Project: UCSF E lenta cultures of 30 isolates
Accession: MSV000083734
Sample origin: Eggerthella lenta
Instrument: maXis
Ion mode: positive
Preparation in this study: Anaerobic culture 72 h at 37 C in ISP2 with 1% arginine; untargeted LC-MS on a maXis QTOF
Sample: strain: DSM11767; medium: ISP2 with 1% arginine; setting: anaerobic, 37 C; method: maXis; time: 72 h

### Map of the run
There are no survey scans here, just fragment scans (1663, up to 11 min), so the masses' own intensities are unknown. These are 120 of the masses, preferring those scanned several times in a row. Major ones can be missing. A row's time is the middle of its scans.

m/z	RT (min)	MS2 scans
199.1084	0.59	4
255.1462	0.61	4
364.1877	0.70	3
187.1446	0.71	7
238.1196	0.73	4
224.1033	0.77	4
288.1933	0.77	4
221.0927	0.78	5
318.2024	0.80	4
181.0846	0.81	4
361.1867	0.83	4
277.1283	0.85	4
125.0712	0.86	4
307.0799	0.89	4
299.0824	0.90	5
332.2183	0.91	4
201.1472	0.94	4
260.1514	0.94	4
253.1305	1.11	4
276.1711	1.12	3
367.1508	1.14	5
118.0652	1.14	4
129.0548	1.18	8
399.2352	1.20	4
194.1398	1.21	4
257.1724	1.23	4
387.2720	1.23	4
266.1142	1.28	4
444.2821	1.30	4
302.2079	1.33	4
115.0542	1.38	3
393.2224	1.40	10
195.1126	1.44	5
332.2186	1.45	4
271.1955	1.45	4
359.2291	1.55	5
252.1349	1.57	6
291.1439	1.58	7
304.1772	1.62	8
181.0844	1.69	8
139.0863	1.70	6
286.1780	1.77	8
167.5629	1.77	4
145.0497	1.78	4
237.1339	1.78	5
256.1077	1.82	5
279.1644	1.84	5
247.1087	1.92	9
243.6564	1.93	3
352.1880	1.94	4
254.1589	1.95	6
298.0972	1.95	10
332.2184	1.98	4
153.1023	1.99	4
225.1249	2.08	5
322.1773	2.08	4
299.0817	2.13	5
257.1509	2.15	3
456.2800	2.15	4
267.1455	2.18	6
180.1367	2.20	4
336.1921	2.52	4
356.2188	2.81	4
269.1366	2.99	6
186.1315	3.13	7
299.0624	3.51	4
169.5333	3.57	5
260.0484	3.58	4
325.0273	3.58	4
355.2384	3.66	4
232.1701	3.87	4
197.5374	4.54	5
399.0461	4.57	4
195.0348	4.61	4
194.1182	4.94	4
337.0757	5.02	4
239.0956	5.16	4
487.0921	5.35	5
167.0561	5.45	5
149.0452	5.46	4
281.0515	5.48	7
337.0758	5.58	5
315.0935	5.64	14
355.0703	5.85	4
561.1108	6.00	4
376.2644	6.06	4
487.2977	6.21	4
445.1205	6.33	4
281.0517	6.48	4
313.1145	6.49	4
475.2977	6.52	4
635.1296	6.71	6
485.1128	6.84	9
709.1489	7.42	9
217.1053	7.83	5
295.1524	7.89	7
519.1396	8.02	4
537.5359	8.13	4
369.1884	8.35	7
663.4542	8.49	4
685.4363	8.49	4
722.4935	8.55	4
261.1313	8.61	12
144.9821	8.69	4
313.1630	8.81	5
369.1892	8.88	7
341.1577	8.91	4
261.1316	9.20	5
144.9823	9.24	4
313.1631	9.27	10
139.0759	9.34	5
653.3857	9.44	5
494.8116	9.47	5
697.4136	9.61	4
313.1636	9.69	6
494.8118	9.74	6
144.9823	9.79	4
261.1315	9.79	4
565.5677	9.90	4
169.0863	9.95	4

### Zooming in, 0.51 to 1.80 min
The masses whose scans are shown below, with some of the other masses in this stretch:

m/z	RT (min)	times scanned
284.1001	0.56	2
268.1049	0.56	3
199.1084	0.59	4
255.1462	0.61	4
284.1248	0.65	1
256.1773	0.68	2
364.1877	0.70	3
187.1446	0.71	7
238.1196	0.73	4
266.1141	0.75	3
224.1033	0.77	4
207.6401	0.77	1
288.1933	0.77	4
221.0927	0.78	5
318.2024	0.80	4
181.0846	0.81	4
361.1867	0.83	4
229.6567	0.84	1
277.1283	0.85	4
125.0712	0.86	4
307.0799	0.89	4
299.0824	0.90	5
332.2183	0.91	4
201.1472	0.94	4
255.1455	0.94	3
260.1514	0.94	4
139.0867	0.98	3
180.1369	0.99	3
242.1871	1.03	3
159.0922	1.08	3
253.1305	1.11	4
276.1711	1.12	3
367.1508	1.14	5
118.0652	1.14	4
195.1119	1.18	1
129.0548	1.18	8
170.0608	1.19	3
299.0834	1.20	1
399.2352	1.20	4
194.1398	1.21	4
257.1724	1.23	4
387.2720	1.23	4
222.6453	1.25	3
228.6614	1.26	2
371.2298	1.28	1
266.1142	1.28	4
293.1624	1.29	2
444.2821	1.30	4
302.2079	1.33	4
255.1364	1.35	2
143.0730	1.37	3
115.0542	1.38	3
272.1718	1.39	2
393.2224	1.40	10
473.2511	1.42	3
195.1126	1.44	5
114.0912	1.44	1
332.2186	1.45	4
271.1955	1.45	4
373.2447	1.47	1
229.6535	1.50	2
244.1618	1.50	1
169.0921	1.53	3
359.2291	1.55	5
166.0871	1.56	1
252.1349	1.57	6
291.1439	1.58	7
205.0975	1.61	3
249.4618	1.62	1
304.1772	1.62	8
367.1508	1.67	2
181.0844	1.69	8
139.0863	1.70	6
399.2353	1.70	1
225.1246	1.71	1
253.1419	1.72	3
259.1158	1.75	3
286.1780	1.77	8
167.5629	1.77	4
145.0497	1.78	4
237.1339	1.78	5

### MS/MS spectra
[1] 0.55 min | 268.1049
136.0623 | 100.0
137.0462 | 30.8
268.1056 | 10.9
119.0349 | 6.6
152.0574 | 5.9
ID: [M+H]+ of C10H13N5O4: Adenosine, Nc1ncnc2c1ncn2C1OC(CO)C(O)C1O. Class: Purine nucleosides.
Candidates for C10H13N5O4 [M+H]+, with the chance of each: 0.91 Adenosine, Nc1ncnc2c1ncn2C1OC(CO)C(O)C1O; 0.09 other
Peak assignments: 136.0623: C5H6N5+ protonated adenine; 137.0462: C5H5N4O+ (loss of C5H9NO3); 152.0574: C5H6N5O+ (loss of C5H8O3); 268.1056: precursor

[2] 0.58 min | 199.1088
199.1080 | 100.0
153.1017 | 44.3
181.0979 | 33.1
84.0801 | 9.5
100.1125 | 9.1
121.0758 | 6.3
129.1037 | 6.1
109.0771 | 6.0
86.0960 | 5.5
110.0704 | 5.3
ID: Composition C9H15N2O3+; not identified further.
Peak assignments: 84.0801: C5H10N+ (loss of C4H5NO3); 86.0960: C5H12N+ (loss of C4H3NO3); 100.1125: C6H14N+ (loss of C3HNO3); 109.0771: C6H9N2+ (loss of C3H6O3); 121.0758: C7H9N2+ (loss of C2H6O3); 153.1017: C8H13N2O+ (loss of CH2O2); 181.0979: C9H13N2O2+ (loss of H2O); 199.1080: precursor

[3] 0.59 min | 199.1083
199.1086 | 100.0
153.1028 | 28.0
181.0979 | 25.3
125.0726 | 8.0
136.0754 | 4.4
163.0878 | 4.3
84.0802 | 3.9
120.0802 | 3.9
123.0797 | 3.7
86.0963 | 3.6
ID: Composition C9H15N2O3+; not identified further.
Peak assignments: 84.0802: C5H10N+ (loss of C4H5NO3); 86.0963: C5H12N+ (loss of C4H3NO3); 120.0802: C8H10N+ (loss of CH5NO3); 123.0797: C8H11O+ (loss of CH4N2O2); 136.0754: C8H10NO+ (loss of CH5NO2); 153.1028: C8H13N2O+ (loss of CH2O2); 163.0878: C9H11N2O+ (loss of 2 H2O); 181.0979: C9H13N2O2+ (loss of H2O); 199.1086: precursor

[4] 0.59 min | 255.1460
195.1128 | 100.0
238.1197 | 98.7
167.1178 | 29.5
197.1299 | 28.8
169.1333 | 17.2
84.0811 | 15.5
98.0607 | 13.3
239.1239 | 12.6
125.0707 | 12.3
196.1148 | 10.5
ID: Best ion formula, uncertain: C11H19N4O3+.
Peak assignments: 84.0811: C5H10N+ (loss of C6H9N3O3); 98.0607: C5H8NO+ (loss of C6H11N3O2); 125.0707: C6H9N2O+ (loss of C5H10N2O2); 167.1178: C9H15N2O+ (loss of C2H4N2O2); 169.1333: C9H17N2O+ (loss of C2H2N2O2); 195.1128: C10H15N2O2+ (loss of CH4N2O); 197.1299: C10H17N2O2+ (loss of CH2N2O); 238.1197: C11H16N3O3+ (loss of NH3)

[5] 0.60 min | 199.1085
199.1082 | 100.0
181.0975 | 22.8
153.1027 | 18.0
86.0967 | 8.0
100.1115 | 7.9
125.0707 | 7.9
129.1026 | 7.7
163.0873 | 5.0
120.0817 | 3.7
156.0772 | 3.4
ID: Composition C9H15N2O3+; not identified further.
Peak assignments: 86.0967: C5H12N+ (loss of C4H3NO3); 100.1115: C6H14N+ (loss of C3HNO3); 120.0817: C8H10N+ (loss of CH5NO3); 125.0707: C6H9N2O+ (loss of C3H6O2); 129.1026: C6H13N2O+ (loss of C3H2O2); 153.1027: C8H13N2O+ (loss of CH2O2); 163.0873: C9H11N2O+ (loss of 2 H2O); 181.0975: C9H13N2O2+ (loss of H2O); 199.1082: precursor

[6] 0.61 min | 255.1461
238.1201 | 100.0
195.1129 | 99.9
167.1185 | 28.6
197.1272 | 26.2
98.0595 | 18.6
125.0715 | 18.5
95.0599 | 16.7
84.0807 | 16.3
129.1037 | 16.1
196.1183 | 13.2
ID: Best ion formula, uncertain: C11H19N4O3+.
Peak assignments: 84.0807: C5H10N+ (loss of C6H9N3O3); 95.0599: C5H7N2+ (loss of C6H12N2O3); 98.0595: C5H8NO+ (loss of C6H11N3O2); 125.0715: C6H9N2O+ (loss of C5H10N2O2); 167.1185: C9H15N2O+ (loss of C2H4N2O2); 195.1129: C10H15N2O2+ (loss of CH4N2O); 238.1201: C11H16N3O3+ (loss of NH3)

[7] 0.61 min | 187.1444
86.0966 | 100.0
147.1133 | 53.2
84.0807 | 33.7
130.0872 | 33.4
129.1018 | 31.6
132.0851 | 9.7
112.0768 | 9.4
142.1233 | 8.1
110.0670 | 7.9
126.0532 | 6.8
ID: Composition C9H19N2O2+; not identified further.
Peak assignments: 84.0807: C5H10N+ (loss of C4H9NO2); 86.0966: C5H12N+ (loss of C4H7NO2); 112.0768: C6H10NO+ (loss of C3H9NO); 129.1018: C6H13N2O+ (loss of C3H6O); 130.0872: C6H12NO2+ (loss of C3H7N); 142.1233: C8H16NO+ (loss of CH3NO); 147.1133: C6H15N2O2+ (loss of C3H4)

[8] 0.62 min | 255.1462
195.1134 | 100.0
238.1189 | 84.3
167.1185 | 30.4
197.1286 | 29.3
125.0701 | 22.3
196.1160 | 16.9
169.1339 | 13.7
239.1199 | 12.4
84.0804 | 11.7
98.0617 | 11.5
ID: Best ion formula, uncertain: C11H19N4O3+.
Peak assignments: 84.0804: C5H10N+ (loss of C6H9N3O3); 125.0701: C6H9N2O+ (loss of C5H10N2O2); 167.1185: C9H15N2O+ (loss of C2H4N2O2); 169.1339: C9H17N2O+ (loss of C2H2N2O2); 195.1134: C10H15N2O2+ (loss of CH4N2O); 197.1286: C10H17N2O2+ (loss of CH2N2O); 238.1189: C11H16N3O3+ (loss of NH3)

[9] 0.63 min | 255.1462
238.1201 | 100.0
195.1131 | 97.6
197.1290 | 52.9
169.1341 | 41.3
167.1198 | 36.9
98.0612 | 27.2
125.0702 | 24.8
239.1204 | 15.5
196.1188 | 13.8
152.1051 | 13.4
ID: Best ion formula, uncertain: C11H19N4O3+.
Peak assignments: 98.0612: C5H8NO+ (loss of C6H11N3O2); 125.0702: C6H9N2O+ (loss of C5H10N2O2); 152.1051: C7H12N4+•; 169.1341: C9H17N2O+ (loss of C2H2N2O2); 195.1131: C10H15N2O2+ (loss of CH4N2O); 197.1290: C10H17N2O2+ (loss of CH2N2O); 238.1201: C11H16N3O3+ (loss of NH3)

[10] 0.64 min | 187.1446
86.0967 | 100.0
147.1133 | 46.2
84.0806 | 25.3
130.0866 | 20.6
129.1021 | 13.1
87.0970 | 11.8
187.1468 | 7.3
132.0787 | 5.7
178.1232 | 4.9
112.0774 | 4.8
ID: Ion C9H19N2O2+, likely [M+H]+ of C9H18N2O2; structure open.
Peak assignments: 84.0806: C5H10N+ (loss of C4H9NO2); 86.0967: C5H12N+ (loss of C4H7NO2); 129.1021: C6H13N2O+ (loss of C3H6O); 130.0866: C6H12NO2+ (loss of C3H7N); 147.1133: C6H15N2O2+ (loss of C3H4)

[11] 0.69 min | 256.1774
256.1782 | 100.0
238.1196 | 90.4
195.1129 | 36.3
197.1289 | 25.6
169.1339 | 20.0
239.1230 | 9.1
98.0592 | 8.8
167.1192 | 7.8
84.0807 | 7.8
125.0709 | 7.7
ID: Ion C11H22N5O2+, likely [M+H]+ of C11H21N5O2; structure open.

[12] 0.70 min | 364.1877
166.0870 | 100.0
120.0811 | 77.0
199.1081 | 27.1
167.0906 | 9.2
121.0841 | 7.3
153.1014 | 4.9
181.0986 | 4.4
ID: Ion C18H26N3O5+, likely [M+H]+ of C18H25N3O5; structure open.
Peak assignments: 120.0811: C8H10N+; 166.0870: C9H12NO2+ (loss of C9H14N2O3); 181.0986: C9H13N2O2+ (loss of C9H13NO3); 199.1081: C9H15N2O3+ (loss of C9H11NO2)

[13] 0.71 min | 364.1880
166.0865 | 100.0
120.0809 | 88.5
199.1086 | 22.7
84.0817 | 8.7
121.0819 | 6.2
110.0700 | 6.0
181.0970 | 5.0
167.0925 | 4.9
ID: Ion C18H26N3O5+, likely [M+H]+ of C18H25N3O5; structure open.
Peak assignments: 84.0817: C5H10N+; 120.0809: C8H10N+; 166.0865: C9H12NO2+ (loss of C9H14N2O3); 181.0970: C9H13N2O2+ (loss of C9H13NO3); 199.1086: C9H15N2O3+ (loss of C9H11NO2)

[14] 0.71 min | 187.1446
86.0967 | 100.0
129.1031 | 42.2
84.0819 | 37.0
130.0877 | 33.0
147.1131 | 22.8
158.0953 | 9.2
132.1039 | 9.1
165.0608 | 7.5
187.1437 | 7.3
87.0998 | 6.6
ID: Ion C9H19N2O2+, likely [M+H]+ of C9H18N2O2; structure open. This scan alone may not settle the call.
Peak assignments: 84.0819: C5H10N+ (loss of C4H9NO2); 86.0967: C5H12N+ (loss of C4H7NO2); 129.1031: C6H13N2O+ (loss of C3H6O); 147.1131: C6H15N2O2+ (loss of C3H4); 187.1437: precursor

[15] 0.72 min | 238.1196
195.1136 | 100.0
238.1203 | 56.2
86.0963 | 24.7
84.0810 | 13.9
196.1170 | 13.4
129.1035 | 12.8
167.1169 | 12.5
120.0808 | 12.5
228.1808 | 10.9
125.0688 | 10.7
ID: Best ion formula, uncertain: C11H16N3O3+.
Peak assignments: 84.0810: C5H10N+ (loss of C6H6N2O3); 86.0963: C5H12N+ (loss of C6H4N2O3); 120.0808: C8H10N+ (loss of C3H6N2O3); 195.1136: C10H15N2O2+ (loss of HNCO); 238.1203: precursor

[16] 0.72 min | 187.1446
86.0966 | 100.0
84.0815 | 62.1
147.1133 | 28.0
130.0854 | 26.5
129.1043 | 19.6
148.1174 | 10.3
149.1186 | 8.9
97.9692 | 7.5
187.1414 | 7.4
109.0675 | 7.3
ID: Composition C9H19N2O2+; not identified further. This scan alone may not settle the call.
Peak assignments: 84.0815: C5H10N+ (loss of C4H9NO2); 86.0966: C5H12N+ (loss of C4H7NO2); 147.1133: C6H15N2O2+ (loss of C3H4)

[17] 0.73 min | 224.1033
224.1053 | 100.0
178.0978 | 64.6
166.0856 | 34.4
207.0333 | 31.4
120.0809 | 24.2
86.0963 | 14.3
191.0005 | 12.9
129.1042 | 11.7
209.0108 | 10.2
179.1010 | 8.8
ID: Mass differences fit CH2O2 to 178.0978. By mass alone: 120.0809 C8H10N+, 86.0963 C5H12N+. Commonly read as 120.0809 (phenylalanine immonium), 86.0963 (leucine or isoleucine immonium), though other structures fit.

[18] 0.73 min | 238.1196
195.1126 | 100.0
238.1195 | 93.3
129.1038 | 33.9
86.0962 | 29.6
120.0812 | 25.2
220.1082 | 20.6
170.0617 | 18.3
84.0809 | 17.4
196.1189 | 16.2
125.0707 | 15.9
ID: Best ion formula, uncertain: C11H16N3O3+. This scan alone may not settle the call.
Peak assignments: 84.0809: C5H10N+ (loss of C6H6N2O3); 86.0962: C5H12N+ (loss of C6H4N2O3); 120.0812: C8H10N+ (loss of C3H6N2O3); 125.0707: C6H9N2O+ (loss of C5H7NO2); 195.1126: C10H15N2O2+ (loss of HNCO); 220.1082: C11H14N3O2+ (loss of H2O); 238.1195: precursor

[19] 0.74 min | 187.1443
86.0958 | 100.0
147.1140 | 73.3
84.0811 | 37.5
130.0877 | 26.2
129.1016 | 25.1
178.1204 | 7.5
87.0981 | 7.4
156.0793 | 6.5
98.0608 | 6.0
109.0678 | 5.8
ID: Ion C9H19N2O2+, likely [M+H]+ of C9H18N2O2; structure open.
Peak assignments: 84.0811: C5H10N+ (loss of C4H9NO2); 86.0958: C5H12N+ (loss of C4H7NO2); 98.0608: C5H8NO+ (loss of C4H11NO); 129.1016: C6H13N2O+ (loss of C3H6O); 147.1140: C6H15N2O2+ (loss of C3H4)

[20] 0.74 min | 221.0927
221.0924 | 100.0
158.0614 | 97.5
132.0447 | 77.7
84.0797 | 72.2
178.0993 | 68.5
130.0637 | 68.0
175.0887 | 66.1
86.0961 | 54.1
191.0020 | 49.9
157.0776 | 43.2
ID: Composition C11H13N2O3+; not identified further. This scan alone may not settle the call.

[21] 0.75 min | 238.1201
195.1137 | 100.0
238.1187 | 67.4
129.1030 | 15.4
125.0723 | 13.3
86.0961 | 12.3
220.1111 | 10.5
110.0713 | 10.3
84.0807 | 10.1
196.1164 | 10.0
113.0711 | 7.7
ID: Best ion formula, uncertain: C11H16N3O3+. This scan alone may not settle the call.
Peak assignments: 84.0807: C5H10N+ (loss of C6H6N2O3); 86.0961: C5H12N+ (loss of C6H4N2O3); 110.0713: C5H8N3+ (loss of C6H8O3); 113.0711: C5H9N2O+ (loss of C6H7NO2); 129.1030: C6H13N2O+ (loss of C5H3NO2); 195.1137: C10H15N2O2+ (loss of HNCO); 238.1187: precursor

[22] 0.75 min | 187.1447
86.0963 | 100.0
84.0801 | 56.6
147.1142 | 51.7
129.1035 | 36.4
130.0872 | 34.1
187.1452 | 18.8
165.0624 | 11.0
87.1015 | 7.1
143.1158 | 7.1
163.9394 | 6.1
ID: Composition C9H19N2O2+; not identified further.
Peak assignments: 84.0801: C5H10N+ (loss of C4H9NO2); 86.0963: C5H12N+ (loss of C4H7NO2); 129.1035: C6H13N2O+ (loss of C3H6O); 130.0872: C6H12NO2+ (loss of C3H7N); 187.1452: precursor

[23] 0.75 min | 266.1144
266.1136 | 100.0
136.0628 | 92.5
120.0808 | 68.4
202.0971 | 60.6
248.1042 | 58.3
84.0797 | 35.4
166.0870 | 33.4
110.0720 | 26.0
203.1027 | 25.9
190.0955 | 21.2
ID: Ion C12H16N3O4+, likely [M+H]+ of C12H15N3O4; structure open. This scan alone may not settle the call.
Peak assignments: 110.0720: C5H8N3+ (loss of C7H8O4); 120.0808: C8H10N+ (loss of C4H6N2O4); 136.0628: C7H8N2O+•; 166.0870: C9H12NO2+ (loss of C3H4N2O2); 202.0971: C11H12N3O+ (loss of CH2O2 + H2O); 248.1042: C12H14N3O3+ (loss of H2O); 266.1136: precursor

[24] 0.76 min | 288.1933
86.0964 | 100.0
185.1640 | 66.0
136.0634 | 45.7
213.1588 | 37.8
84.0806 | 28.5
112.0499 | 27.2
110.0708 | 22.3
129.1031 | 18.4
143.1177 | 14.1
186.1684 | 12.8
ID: Ion C13H26N3O4+, likely [M+H]+ of C13H25N3O4; structure open.
Peak assignments: 84.0806: C5H10N+; 86.0964: C5H12N+; 110.0708: C5H8N3+ (loss of C8H18O4); 112.0499: C4H6N3O+ (loss of C9H20O3); 129.1031: C6H13N2O+ (loss of C7H13NO3); 136.0634: C7H8N2O+•; 143.1177: C7H15N2O+ (loss of C6H11NO3); 185.1640: C10H21N2O+ (loss of C3H5NO3)

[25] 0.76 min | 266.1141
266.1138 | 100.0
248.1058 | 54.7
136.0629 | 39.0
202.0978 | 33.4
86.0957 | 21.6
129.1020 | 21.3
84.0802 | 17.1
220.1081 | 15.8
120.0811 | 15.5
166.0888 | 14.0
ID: Ion C12H16N3O4+, likely [M+H]+ of C12H15N3O4; structure open.
Peak assignments: 84.0802: C5H10N+ (loss of C7H6N2O4); 86.0957: C5H12N+ (loss of C7H4N2O4); 120.0811: C8H10N+ (loss of C4H6N2O4); 129.1020: C6H13N2O+ (loss of C6H3NO3); 136.0629: C7H8N2O+•; 202.0978: C11H12N3O+ (loss of CH2O2 + H2O); 220.1081: C11H14N3O2+ (loss of CH2O2); 266.1138: precursor

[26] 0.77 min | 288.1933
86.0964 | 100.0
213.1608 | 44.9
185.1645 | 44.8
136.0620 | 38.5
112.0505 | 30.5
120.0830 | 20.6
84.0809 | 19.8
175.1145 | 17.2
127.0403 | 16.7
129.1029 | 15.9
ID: Ion C13H26N3O4+, likely [M+H]+ of C13H25N3O4; structure open.
Peak assignments: 84.0809: C5H10N+; 86.0964: C5H12N+; 112.0505: C4H6N3O+ (loss of C9H20O3); 129.1029: C6H13N2O+ (loss of C7H13NO3); 185.1645: C10H21N2O+ (loss of C3H5NO3); 213.1608: C11H21N2O2+ (loss of C2H5NO2)

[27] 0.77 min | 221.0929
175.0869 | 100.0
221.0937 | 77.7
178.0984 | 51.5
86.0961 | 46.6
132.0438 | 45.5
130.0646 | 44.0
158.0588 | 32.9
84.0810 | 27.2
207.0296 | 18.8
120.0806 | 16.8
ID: Composition C11H13N2O3+; not identified further.
Candidates for C11H12N2O3 [M+H]+, with the chance of each: 0.32 Oxindolylalanine, NC(CC1C(=O)Nc2ccccc21)C(=O)O; 0.15 5-hydroxy-l-tryptophan, NC(Cc1c[nH]c2ccc(O)cc12)C(=O)O; 0.53 other
Peak assignments: 84.0810: C5H10N+ (loss of C6H3NO3); 120.0806: C8H10N+ (loss of C3H3NO3); 130.0646: C9H8N+ (loss of C2H5NO3); 132.0438: C8H6NO+ (loss of C3H7NO2); 175.0869: C10H11N2O+ (loss of CH2O2); 221.0937: precursor

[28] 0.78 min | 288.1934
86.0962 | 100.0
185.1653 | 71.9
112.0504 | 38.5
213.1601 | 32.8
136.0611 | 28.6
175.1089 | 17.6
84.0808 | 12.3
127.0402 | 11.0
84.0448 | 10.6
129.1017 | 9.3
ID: Ion C13H26N3O4+, likely [M+H]+ of C13H25N3O4; structure open.
Peak assignments: 84.0448: C4H6NO+; 84.0808: C5H10N+; 86.0962: C5H12N+; 112.0504: C4H6N3O+ (loss of C9H20O3); 127.0402: C6H7O3+ (loss of C7H19N3O); 129.1017: C6H13N2O+ (loss of C7H13NO3); 136.0611: C4H10NO4+ (loss of C9H16N2); 175.1089: C7H15N2O3+ (loss of C6H11NO); 185.1653: C10H21N2O+ (loss of C3H5NO3); 213.1601: C11H21N2O2+ (loss of C2H5NO2)

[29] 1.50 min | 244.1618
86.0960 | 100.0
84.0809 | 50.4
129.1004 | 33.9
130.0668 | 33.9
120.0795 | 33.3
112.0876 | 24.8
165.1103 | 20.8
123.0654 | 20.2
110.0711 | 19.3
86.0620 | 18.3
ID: By mass alone: 86.0960 C5H12N+. Commonly read as 86.0960 (leucine or isoleucine immonium), though other structures fit.

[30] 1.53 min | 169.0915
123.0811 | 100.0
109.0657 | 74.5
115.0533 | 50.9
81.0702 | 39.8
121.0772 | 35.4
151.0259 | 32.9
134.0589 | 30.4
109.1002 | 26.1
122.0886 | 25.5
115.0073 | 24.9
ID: No annotation.

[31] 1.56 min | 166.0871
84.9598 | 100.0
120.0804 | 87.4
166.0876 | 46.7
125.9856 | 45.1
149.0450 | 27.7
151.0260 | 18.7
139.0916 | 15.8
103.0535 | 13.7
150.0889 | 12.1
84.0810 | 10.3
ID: Best ion formula, uncertain: C9H12NO2+. Much of the strong signal is not assigned to this ion.

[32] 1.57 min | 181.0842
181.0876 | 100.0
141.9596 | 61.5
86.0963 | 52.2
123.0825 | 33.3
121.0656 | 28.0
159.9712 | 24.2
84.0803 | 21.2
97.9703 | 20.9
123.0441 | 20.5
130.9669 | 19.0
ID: Unassigned.

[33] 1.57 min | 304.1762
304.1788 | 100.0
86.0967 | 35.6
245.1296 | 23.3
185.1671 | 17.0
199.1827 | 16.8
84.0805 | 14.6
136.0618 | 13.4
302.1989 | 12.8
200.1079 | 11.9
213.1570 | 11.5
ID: Best ion formula, uncertain: C15H22N5O2+. This scan alone may not settle the call.

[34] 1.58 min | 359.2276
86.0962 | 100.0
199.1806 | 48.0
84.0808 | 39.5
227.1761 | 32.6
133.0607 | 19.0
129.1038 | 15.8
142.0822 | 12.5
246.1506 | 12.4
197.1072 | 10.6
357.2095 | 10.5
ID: Ion C16H31N4O5+, likely [M+H]+ of C16H30N4O5; structure open. Class: Polypeptides. This scan alone may not settle the call.
Candidates for C16H30N4O5 [M+H]+, with the chance of each: 0.04 Ile-Leu-Asn, CCC(C)C(N)C(=O)NC(CC(C)C)C(=O)NC(CC(N)=O)C(=O)O; 0.03 Leu-Ile-Asn, CCC(C)C(NC(=O)C(N)CC(C)C)C(=O)NC(CC(N)=O)C(=O)O; 0.03 Leu-Leu-Asn, CC(C)CC(N)C(=O)NC(CC(C)C)C(=O)NC(CC(N)=O)C(=O)O; 0.90 other
Peak assignments: 84.0808: C5H10N+; 86.0962: C5H12N+; 133.0607: C4H9N2O3+; 197.1072: C13H13N2+; 199.1806: C11H23N2O+ (loss of C5H8N2O4); 227.1761: C12H23N2O2+ (loss of C4H8N2O3); 246.1506: C15H20NO2+

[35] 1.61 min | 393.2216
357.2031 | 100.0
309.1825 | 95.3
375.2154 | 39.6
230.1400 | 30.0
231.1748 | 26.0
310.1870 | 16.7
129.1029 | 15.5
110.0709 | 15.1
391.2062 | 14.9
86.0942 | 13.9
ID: Best ion formula, uncertain: C17H33N2O8+. This scan alone may not settle the call.
Peak assignments: 129.1029: C6H13N2O+; 230.1400: C11H20NO4+ (loss of C6H13NO4); 231.1748: C16H23O+; 309.1825: C16H25N2O4+; 357.2031: C17H29N2O6+ (loss of 2 H2O); 375.2154: C17H31N2O7+ (loss of H2O)

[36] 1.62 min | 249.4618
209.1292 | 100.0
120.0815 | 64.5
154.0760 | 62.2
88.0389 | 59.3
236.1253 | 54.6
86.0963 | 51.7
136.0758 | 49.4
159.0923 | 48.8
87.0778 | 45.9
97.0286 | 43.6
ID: Unknown.

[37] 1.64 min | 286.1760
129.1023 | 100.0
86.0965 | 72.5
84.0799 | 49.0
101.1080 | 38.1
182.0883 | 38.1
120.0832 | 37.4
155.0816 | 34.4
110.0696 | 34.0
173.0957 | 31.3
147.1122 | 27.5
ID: Best ion formula, uncertain: C13H24N3O4+. This scan alone may not settle the call.

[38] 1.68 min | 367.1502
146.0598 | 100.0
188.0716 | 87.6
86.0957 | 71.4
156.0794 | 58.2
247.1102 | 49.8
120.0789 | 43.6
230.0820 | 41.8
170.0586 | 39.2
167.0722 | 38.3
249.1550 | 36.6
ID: Best ion formula, uncertain: C17H23N2O7+. The call may need more than this one scan.
Peak assignments: 86.0957: C5H12N+; 146.0598: C9H8NO+; 167.0722: C12H9N+•; 170.0586: C8H10O4+•; 188.0716: C11H10NO2+ (loss of C6H13NO5); 230.0820: C13H12NO3+ (loss of C4H11NO4)

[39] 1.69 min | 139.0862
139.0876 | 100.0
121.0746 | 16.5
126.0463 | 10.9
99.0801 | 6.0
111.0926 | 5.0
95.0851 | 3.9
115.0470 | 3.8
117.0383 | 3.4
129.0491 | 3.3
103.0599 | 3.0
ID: Composition C7H11N2O+; not identified further. This scan alone may not settle the call.

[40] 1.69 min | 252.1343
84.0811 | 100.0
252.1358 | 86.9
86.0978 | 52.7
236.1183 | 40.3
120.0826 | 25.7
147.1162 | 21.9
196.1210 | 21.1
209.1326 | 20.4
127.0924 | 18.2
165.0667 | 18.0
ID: Best ion formula, uncertain: C12H18N3O3+. This ion alone may not settle the call.

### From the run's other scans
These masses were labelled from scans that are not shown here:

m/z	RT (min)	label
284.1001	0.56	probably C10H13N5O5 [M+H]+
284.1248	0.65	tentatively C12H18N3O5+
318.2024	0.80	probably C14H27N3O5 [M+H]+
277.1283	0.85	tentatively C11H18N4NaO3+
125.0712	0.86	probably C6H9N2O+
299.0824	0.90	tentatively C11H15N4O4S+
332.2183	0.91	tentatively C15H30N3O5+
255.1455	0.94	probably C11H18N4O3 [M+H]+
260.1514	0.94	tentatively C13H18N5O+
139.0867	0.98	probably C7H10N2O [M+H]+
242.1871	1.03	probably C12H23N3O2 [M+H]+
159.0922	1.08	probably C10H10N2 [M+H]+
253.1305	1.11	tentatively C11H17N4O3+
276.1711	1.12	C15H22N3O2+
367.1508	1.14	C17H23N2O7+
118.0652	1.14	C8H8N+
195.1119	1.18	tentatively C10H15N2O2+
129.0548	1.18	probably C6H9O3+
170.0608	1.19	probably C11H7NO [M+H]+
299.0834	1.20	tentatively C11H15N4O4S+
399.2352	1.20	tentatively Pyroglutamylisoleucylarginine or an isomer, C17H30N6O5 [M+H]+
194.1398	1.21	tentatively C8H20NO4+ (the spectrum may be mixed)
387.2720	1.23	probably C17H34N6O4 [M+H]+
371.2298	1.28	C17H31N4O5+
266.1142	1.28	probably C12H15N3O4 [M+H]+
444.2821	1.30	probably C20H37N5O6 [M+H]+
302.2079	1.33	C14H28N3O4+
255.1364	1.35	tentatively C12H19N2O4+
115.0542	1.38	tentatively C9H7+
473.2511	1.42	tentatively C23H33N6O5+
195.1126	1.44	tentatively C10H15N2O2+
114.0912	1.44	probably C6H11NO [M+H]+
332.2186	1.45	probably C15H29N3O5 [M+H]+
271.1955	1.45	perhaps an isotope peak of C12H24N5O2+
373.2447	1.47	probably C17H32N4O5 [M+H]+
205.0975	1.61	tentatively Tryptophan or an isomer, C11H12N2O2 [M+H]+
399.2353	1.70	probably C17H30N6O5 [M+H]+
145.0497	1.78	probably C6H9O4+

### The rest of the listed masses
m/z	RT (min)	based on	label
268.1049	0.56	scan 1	Adenosine, C10H13N5O4 [M+H]+
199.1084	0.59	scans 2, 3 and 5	C9H15N2O3+
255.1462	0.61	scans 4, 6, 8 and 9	tentatively C11H19N4O3+
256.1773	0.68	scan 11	probably C11H21N5O2 [M+H]+
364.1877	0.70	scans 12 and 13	probably C18H25N3O5 [M+H]+
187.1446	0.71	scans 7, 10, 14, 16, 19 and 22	probably C9H18N2O2 [M+H]+
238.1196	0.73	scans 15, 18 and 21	tentatively C11H16N3O3+
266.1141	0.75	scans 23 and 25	probably C12H15N3O4 [M+H]+
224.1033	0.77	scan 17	unknown
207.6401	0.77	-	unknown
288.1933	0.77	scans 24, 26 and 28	probably C13H25N3O4 [M+H]+
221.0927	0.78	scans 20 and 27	probably C11H13N2O3+
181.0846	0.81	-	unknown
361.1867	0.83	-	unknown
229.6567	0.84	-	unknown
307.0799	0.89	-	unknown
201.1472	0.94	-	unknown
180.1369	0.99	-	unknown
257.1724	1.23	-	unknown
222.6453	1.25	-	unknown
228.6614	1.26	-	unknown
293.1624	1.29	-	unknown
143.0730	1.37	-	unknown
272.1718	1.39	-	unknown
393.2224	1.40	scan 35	tentatively C17H33N2O8+
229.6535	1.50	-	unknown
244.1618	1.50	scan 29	unknown
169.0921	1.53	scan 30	unknown
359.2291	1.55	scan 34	probably C16H30N4O5 [M+H]+
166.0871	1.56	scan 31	tentatively C9H12NO2+ (the spectrum may be mixed)
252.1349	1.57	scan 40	tentatively C12H18N3O3+
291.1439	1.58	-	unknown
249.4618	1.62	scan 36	unknown
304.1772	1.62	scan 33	tentatively C15H22N5O2+
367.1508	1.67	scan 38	tentatively C17H23N2O7+
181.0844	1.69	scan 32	unknown
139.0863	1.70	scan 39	probably C7H11N2O+
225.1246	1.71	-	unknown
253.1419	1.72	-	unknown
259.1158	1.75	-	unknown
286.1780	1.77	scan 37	tentatively C13H24N3O4+
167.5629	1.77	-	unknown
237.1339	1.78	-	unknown